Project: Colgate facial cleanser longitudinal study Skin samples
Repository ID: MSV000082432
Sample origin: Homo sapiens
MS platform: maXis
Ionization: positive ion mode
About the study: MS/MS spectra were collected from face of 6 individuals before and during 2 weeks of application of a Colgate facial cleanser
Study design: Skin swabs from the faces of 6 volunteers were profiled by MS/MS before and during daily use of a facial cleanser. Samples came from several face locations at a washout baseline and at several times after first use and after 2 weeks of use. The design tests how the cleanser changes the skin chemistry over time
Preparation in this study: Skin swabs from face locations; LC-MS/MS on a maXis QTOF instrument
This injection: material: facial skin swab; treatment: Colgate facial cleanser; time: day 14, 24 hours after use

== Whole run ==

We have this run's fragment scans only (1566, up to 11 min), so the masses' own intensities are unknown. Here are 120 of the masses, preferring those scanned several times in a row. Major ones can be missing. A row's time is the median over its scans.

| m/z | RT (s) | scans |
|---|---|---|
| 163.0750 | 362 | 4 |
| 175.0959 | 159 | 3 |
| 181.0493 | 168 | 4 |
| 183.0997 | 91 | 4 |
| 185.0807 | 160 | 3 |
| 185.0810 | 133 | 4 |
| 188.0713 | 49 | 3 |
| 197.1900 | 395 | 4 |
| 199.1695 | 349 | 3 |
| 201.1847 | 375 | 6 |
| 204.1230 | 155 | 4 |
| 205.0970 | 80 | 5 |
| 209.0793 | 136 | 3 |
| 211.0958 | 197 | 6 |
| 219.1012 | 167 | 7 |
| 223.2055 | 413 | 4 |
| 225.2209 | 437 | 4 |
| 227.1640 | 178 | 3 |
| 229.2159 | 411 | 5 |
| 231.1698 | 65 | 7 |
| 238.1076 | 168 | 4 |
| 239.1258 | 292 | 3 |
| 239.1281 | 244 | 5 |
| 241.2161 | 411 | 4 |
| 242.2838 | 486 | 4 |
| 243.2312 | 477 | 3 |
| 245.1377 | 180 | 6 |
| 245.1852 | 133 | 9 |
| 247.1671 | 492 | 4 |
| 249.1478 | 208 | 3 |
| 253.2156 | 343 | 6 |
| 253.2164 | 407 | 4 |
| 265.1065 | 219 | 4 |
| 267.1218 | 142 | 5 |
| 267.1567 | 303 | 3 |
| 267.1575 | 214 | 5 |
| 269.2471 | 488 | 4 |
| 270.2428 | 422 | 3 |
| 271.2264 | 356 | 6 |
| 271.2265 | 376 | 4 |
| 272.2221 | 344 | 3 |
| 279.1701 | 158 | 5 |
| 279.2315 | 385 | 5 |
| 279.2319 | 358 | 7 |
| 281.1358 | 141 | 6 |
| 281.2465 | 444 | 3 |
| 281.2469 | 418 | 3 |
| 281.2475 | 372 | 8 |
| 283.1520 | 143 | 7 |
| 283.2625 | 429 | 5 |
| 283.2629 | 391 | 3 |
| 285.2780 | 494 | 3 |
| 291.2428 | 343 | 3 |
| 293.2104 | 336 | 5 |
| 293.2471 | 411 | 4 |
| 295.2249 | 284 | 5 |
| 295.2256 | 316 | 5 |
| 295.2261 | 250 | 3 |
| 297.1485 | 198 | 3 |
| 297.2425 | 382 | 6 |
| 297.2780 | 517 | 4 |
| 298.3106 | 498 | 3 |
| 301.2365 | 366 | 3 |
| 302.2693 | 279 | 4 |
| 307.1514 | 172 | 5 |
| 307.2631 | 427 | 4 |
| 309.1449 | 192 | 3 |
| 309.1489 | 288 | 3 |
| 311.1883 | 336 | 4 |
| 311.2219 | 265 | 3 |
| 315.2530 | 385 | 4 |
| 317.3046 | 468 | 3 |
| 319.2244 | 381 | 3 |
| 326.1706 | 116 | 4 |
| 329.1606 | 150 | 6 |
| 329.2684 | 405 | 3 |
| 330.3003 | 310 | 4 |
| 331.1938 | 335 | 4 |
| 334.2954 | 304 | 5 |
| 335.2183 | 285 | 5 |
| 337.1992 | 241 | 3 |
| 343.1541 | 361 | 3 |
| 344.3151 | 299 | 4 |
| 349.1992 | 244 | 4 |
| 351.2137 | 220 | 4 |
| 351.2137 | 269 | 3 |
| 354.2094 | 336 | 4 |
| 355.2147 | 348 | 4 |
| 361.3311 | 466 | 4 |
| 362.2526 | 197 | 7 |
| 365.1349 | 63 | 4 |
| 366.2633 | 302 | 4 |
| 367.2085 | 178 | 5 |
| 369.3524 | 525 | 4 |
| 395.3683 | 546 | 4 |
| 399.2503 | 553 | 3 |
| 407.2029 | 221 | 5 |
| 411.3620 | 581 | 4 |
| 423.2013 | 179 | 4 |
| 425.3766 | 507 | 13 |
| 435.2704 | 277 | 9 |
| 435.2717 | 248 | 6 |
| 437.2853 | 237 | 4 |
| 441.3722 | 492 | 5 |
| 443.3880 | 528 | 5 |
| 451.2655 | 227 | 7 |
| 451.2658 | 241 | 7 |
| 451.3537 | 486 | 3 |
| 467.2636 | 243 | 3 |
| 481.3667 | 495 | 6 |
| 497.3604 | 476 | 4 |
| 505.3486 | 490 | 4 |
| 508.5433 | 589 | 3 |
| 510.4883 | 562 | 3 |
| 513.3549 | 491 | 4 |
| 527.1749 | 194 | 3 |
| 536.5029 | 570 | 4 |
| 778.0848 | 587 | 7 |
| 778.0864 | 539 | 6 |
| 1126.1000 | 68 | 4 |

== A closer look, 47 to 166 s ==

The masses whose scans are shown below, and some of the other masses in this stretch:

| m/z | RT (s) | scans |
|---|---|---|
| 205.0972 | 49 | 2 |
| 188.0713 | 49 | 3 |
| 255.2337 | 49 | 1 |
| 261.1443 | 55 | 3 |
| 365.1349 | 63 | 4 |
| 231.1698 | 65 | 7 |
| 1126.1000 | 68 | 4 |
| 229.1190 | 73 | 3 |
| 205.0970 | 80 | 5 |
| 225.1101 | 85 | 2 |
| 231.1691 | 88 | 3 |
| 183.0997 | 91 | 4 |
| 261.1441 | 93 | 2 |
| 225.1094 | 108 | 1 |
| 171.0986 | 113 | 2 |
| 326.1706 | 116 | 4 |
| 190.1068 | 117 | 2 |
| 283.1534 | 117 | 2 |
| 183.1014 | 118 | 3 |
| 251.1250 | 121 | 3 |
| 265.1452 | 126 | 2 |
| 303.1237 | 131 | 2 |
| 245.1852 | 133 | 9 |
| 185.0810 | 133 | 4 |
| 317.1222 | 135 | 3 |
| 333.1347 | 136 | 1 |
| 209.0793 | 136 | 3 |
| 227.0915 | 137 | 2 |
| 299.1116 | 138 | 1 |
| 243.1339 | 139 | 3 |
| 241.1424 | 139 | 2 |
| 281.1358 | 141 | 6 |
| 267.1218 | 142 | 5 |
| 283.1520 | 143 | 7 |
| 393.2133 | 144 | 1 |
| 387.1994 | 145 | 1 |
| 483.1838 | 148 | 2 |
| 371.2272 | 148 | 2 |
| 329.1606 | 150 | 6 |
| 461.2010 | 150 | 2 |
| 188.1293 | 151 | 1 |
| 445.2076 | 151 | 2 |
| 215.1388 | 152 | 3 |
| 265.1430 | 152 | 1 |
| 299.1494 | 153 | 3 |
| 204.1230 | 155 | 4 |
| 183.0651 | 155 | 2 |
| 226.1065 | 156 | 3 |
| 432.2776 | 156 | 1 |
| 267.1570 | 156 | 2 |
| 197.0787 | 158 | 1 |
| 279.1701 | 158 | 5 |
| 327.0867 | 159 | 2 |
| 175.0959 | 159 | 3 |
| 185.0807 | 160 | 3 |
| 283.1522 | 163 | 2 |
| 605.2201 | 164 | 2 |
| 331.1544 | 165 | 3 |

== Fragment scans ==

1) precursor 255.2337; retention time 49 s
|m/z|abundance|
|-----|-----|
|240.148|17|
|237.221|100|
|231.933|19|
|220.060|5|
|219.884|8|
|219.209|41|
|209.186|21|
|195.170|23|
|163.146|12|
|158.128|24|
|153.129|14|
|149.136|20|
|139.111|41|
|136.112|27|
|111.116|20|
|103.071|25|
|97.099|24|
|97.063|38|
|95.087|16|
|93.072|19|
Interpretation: Ion formula C16H31O2+; adduct and structure open. This scan alone may not settle the call.

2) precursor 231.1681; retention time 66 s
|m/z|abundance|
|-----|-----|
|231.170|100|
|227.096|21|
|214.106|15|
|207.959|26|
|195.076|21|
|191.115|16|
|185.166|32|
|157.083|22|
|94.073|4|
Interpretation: Ion formula C11H23N2O3+; adduct and structure open. This scan alone may not settle the call.

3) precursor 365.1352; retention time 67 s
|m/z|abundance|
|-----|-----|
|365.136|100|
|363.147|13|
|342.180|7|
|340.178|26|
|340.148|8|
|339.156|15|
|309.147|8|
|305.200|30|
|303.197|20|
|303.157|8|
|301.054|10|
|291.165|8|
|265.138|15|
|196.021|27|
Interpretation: Ion formula C20H22NaO5+; adduct and structure open. This ion alone may not settle the call. Much of the strong signal is not assigned to this ion.

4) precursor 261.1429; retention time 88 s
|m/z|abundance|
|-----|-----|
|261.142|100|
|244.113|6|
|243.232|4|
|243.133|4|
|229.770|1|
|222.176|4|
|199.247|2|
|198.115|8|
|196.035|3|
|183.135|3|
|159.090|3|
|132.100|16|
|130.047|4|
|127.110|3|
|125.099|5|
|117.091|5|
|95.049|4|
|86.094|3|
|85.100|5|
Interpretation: Losses from the precursor: H2O to 243.133, C5H7NO3 to 132.100. Fragments: 117.091 C6H13O2+, 95.049 C6H7O+, 85.100 C6H13+. Ion C11H21N2O5+, likely [M+H]+ of C11H20N2O5; structure open.

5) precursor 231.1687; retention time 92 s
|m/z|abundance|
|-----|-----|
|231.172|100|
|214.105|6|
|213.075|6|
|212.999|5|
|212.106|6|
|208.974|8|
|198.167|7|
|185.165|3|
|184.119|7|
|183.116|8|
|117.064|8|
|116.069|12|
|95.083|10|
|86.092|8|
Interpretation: Ion formula probably C11H23N2O3+. This scan alone may not settle the call.

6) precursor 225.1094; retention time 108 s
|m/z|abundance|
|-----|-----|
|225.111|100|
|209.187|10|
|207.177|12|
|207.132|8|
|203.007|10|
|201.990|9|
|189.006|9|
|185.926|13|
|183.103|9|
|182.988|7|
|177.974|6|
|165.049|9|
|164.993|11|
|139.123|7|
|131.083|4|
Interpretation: Ion formula probably C10H18NaO4+. This scan alone may not settle the call.

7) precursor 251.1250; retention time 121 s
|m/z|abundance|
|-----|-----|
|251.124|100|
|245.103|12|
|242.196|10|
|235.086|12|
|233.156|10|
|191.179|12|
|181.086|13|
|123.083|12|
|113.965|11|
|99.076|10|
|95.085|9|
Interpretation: Ion formula probably C12H20NaO4+. This scan alone may not settle the call.

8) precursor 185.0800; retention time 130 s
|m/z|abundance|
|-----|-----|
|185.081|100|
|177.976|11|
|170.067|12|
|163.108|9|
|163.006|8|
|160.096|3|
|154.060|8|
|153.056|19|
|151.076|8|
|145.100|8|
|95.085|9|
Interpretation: Ion formula C9H13O4+; adduct and structure open. This scan alone may not settle the call.

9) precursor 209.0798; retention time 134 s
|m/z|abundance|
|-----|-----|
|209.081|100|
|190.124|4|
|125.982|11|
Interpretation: Ion formula probably C11H13O4+. This scan alone may not settle the call.

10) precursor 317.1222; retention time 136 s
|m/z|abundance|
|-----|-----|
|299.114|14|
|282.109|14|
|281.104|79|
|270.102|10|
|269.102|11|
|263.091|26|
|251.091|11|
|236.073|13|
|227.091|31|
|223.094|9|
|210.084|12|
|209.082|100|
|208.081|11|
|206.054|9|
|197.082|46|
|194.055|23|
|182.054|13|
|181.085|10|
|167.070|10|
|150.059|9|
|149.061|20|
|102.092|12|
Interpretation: Losses from the precursor: 3 H2O to 263.091. Assigned product ions: 263.091 C14H15O5+, 227.091 C11H15O5+, 209.082 C11H13O4+, 149.061 C9H9O2+. Ion formula C14H21O8+; adduct and structure open. Possibly formed in the source.

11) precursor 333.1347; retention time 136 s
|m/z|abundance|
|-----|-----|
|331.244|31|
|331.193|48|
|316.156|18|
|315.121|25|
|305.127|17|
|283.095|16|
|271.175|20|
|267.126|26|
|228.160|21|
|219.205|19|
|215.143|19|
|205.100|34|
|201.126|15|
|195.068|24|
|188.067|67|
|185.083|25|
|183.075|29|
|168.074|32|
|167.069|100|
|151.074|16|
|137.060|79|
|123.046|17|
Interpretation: Ion formula C18H21O6+; adduct and structure open. This scan alone may not settle the call.

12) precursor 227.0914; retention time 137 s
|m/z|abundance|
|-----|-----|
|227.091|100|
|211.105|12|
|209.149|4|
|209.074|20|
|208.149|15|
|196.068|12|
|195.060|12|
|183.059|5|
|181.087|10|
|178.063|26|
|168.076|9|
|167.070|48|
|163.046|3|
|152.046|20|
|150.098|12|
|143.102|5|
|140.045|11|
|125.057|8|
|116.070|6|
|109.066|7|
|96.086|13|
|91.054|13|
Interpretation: Losses from the precursor: CH2O2 to 181.087, C2H4O2 to 167.070. Assigned product ions: 181.087 C10H13O3+, 167.070 C9H11O3+, 91.054 C7H7+. Ion formula probably C11H15O5+. Possibly formed in the source.

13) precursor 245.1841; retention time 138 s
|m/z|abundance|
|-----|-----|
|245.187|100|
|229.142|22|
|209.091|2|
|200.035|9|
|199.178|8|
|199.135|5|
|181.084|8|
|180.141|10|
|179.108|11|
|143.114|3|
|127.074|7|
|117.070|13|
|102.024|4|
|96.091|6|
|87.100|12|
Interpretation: Losses from the precursor: CH2O2 to 199.178. Ion formula probably C12H25N2O3+. This scan alone may not settle the call.

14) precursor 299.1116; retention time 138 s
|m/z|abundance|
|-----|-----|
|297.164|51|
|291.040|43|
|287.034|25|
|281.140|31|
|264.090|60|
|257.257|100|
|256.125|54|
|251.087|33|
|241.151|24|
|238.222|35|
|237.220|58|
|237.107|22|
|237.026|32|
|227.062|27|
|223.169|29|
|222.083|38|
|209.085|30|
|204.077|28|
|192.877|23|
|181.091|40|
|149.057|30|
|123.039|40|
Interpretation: Ion formula probably C14H19O7+. Possibly formed in the source. Much of the strong signal is not assigned to this ion.

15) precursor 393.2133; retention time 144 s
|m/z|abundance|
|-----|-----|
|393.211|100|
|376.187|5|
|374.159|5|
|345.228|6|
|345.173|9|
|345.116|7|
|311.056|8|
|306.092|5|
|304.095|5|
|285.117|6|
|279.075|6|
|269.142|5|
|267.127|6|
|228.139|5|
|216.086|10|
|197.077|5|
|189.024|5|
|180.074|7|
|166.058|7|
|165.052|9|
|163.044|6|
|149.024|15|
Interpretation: Losses from the precursor: NH3 to 376.187. Formula candidates: C16H33N4O5S+, score 0.12.

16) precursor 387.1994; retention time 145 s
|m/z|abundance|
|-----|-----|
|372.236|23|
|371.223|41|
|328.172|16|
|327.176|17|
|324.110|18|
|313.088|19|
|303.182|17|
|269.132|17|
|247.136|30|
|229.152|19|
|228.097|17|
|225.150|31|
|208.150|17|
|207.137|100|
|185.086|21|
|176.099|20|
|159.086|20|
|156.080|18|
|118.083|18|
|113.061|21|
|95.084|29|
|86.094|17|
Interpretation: Losses from the precursor: C6H12O6 to 207.137. Ion formula C19H31O8+; adduct and structure open. This scan alone may not settle the call. Much of the strong signal is not assigned to this ion.

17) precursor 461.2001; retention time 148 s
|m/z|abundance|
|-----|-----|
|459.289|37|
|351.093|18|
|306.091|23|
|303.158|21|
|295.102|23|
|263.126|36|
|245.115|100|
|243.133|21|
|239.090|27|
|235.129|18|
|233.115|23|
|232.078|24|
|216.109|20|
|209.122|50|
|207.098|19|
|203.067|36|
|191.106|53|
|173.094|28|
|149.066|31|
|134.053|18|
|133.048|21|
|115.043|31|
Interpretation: Ion formula C21H33O11+; adduct and structure open. This scan alone may not settle the call. Much of the strong signal is not assigned to this ion.

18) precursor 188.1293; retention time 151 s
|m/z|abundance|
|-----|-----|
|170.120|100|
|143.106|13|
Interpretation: Losses from the precursor: H2O to 170.120. Ion formula probably C9H18NO3+. This scan alone may not settle the call.

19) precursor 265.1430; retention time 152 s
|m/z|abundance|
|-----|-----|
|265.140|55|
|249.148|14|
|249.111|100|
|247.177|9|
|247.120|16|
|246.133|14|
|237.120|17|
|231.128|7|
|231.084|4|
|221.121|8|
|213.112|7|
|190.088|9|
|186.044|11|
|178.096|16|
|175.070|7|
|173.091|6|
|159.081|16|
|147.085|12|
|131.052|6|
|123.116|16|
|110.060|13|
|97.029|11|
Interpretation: Low-mass fragments fit 97.029 C5H5O2+. Formula candidates: C15H21O4+, score 0.37.

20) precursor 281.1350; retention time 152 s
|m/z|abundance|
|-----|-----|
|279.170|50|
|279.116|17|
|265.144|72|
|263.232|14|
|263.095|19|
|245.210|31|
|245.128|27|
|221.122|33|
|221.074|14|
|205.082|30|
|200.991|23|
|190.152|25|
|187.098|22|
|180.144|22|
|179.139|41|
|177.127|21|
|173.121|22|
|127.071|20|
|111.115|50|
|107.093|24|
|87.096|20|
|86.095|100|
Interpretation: Low-mass fragments fit 111.115 C8H15+, 86.095 C5H12N+.

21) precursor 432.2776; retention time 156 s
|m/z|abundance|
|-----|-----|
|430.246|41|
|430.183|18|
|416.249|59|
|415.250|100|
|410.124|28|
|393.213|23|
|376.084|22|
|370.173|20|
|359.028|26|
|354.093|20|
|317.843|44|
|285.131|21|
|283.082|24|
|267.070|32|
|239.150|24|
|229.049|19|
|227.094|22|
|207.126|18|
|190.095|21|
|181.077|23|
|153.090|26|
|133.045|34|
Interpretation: Losses from the precursor: NH3 to 415.250. Ion formula C18H42NO10+; adduct and structure open. This scan alone may not settle the call. Much of the strong signal is not assigned to this ion.

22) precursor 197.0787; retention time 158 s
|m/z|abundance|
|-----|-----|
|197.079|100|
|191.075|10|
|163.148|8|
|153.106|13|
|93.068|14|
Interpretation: Ion formula probably C8H14NaO4+. This scan alone may not settle the call.

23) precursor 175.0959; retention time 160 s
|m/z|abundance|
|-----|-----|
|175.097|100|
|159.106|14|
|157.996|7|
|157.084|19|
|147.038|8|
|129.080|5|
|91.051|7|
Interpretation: Ion C8H15O4+, likely [M+H]+ of C8H14O4; structure open.

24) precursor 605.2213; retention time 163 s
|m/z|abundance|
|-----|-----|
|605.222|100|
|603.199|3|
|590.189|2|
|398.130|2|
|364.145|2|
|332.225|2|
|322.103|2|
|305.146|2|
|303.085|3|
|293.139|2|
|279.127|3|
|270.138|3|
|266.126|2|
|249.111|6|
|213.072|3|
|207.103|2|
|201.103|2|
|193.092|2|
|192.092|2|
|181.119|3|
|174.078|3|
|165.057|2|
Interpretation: Tentatively Lyoniresinol 9'-glucoside, COc1cc(C2c3c(cc(OC)c(O)c3OC)CC(CO)C2COC2OC(CO)C(O)C(O)C2O)cc(OC)c1O or a related isomer (C28H38O13, [M+Na]+). This scan alone may not settle the call. (p = 0.58)

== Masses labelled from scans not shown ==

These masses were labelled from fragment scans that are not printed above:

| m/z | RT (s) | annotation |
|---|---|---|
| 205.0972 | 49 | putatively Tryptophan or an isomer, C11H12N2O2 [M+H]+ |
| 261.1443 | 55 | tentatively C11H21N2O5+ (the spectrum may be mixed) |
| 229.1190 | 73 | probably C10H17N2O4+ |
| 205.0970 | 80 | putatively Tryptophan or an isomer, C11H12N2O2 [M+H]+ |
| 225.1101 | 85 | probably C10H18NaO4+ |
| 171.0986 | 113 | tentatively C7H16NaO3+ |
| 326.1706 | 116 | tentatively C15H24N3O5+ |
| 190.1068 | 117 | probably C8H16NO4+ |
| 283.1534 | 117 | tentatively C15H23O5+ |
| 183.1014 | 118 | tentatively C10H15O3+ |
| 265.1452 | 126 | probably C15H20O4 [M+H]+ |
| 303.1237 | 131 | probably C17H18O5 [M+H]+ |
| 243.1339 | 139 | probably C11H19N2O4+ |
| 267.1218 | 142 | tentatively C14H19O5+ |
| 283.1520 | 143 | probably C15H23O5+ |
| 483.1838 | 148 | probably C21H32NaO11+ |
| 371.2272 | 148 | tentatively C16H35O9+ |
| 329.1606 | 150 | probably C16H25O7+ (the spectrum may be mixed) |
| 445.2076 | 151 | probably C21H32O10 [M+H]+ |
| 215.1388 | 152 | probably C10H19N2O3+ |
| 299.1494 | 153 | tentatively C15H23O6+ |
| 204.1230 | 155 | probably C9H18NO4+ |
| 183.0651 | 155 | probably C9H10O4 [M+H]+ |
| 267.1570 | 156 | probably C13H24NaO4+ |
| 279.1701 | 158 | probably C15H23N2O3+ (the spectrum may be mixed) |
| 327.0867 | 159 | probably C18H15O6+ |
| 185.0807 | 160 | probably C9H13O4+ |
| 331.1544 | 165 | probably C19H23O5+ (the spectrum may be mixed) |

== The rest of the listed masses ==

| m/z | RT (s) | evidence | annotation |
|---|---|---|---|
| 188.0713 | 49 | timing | probably [M+H-NH3]+ of the molecule that gives 205.0972 (putatively Tryptophan or an isomer) |
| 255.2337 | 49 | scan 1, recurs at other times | probably C16H31O2+ (perhaps background, or a peak's tail) |
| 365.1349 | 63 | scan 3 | probably C20H22NaO5+ (the spectrum may be mixed) |
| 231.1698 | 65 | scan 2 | probably C11H23N2O3+ |
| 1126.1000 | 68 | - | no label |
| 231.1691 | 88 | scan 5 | tentatively C11H23N2O3+ |
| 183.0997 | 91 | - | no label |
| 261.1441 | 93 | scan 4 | probably C11H20N2O5 [M+H]+ |
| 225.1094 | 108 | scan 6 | tentatively C10H18NaO4+ |
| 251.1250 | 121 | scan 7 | tentatively C12H20NaO4+ |
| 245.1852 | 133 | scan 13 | tentatively C12H25N2O3+ |
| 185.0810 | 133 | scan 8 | probably C9H13O4+ |
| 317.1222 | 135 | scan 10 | probably C14H21O8+ |
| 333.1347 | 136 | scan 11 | probably C18H21O6+ |
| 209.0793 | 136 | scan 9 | tentatively C11H13O4+ |
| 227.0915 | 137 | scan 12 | tentatively C11H15O5+ |
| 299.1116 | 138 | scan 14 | tentatively C14H19O7+ (the spectrum may be mixed) |
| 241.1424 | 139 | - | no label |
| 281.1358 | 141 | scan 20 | no label |
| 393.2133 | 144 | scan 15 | no label |
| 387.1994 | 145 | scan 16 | probably C19H31O8+ (the spectrum may be mixed) |
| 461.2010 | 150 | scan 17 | probably C21H33O11+ (the spectrum may be mixed) |
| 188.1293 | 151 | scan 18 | tentatively C9H18NO3+ |
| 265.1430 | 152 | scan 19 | no label |
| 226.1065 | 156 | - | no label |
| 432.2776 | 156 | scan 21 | probably C18H42NO10+ (the spectrum may be mixed) |
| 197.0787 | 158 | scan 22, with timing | probably [M+Na]+ of the molecule that gives 175.0959 (C8H14O4) |
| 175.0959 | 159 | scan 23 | probably C8H14O4 [M+H]+ |
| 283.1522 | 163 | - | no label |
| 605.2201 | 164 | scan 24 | tentatively Lyoniresinol 9'-glucoside or an isomer, C28H38O13 [M+Na]+ |

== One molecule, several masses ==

- At 49 s, 2 masses probably come from one molecule, putatively Tryptophan or an isomer (C11H12N2O2): 205.0972 [M+H]+ and 188.0713 [M+H-NH3]+.
- At 159 s, 2 masses probably come from one molecule, C8H14O4: 175.0959 [M+H]+ and 197.0787 [M+Na]+.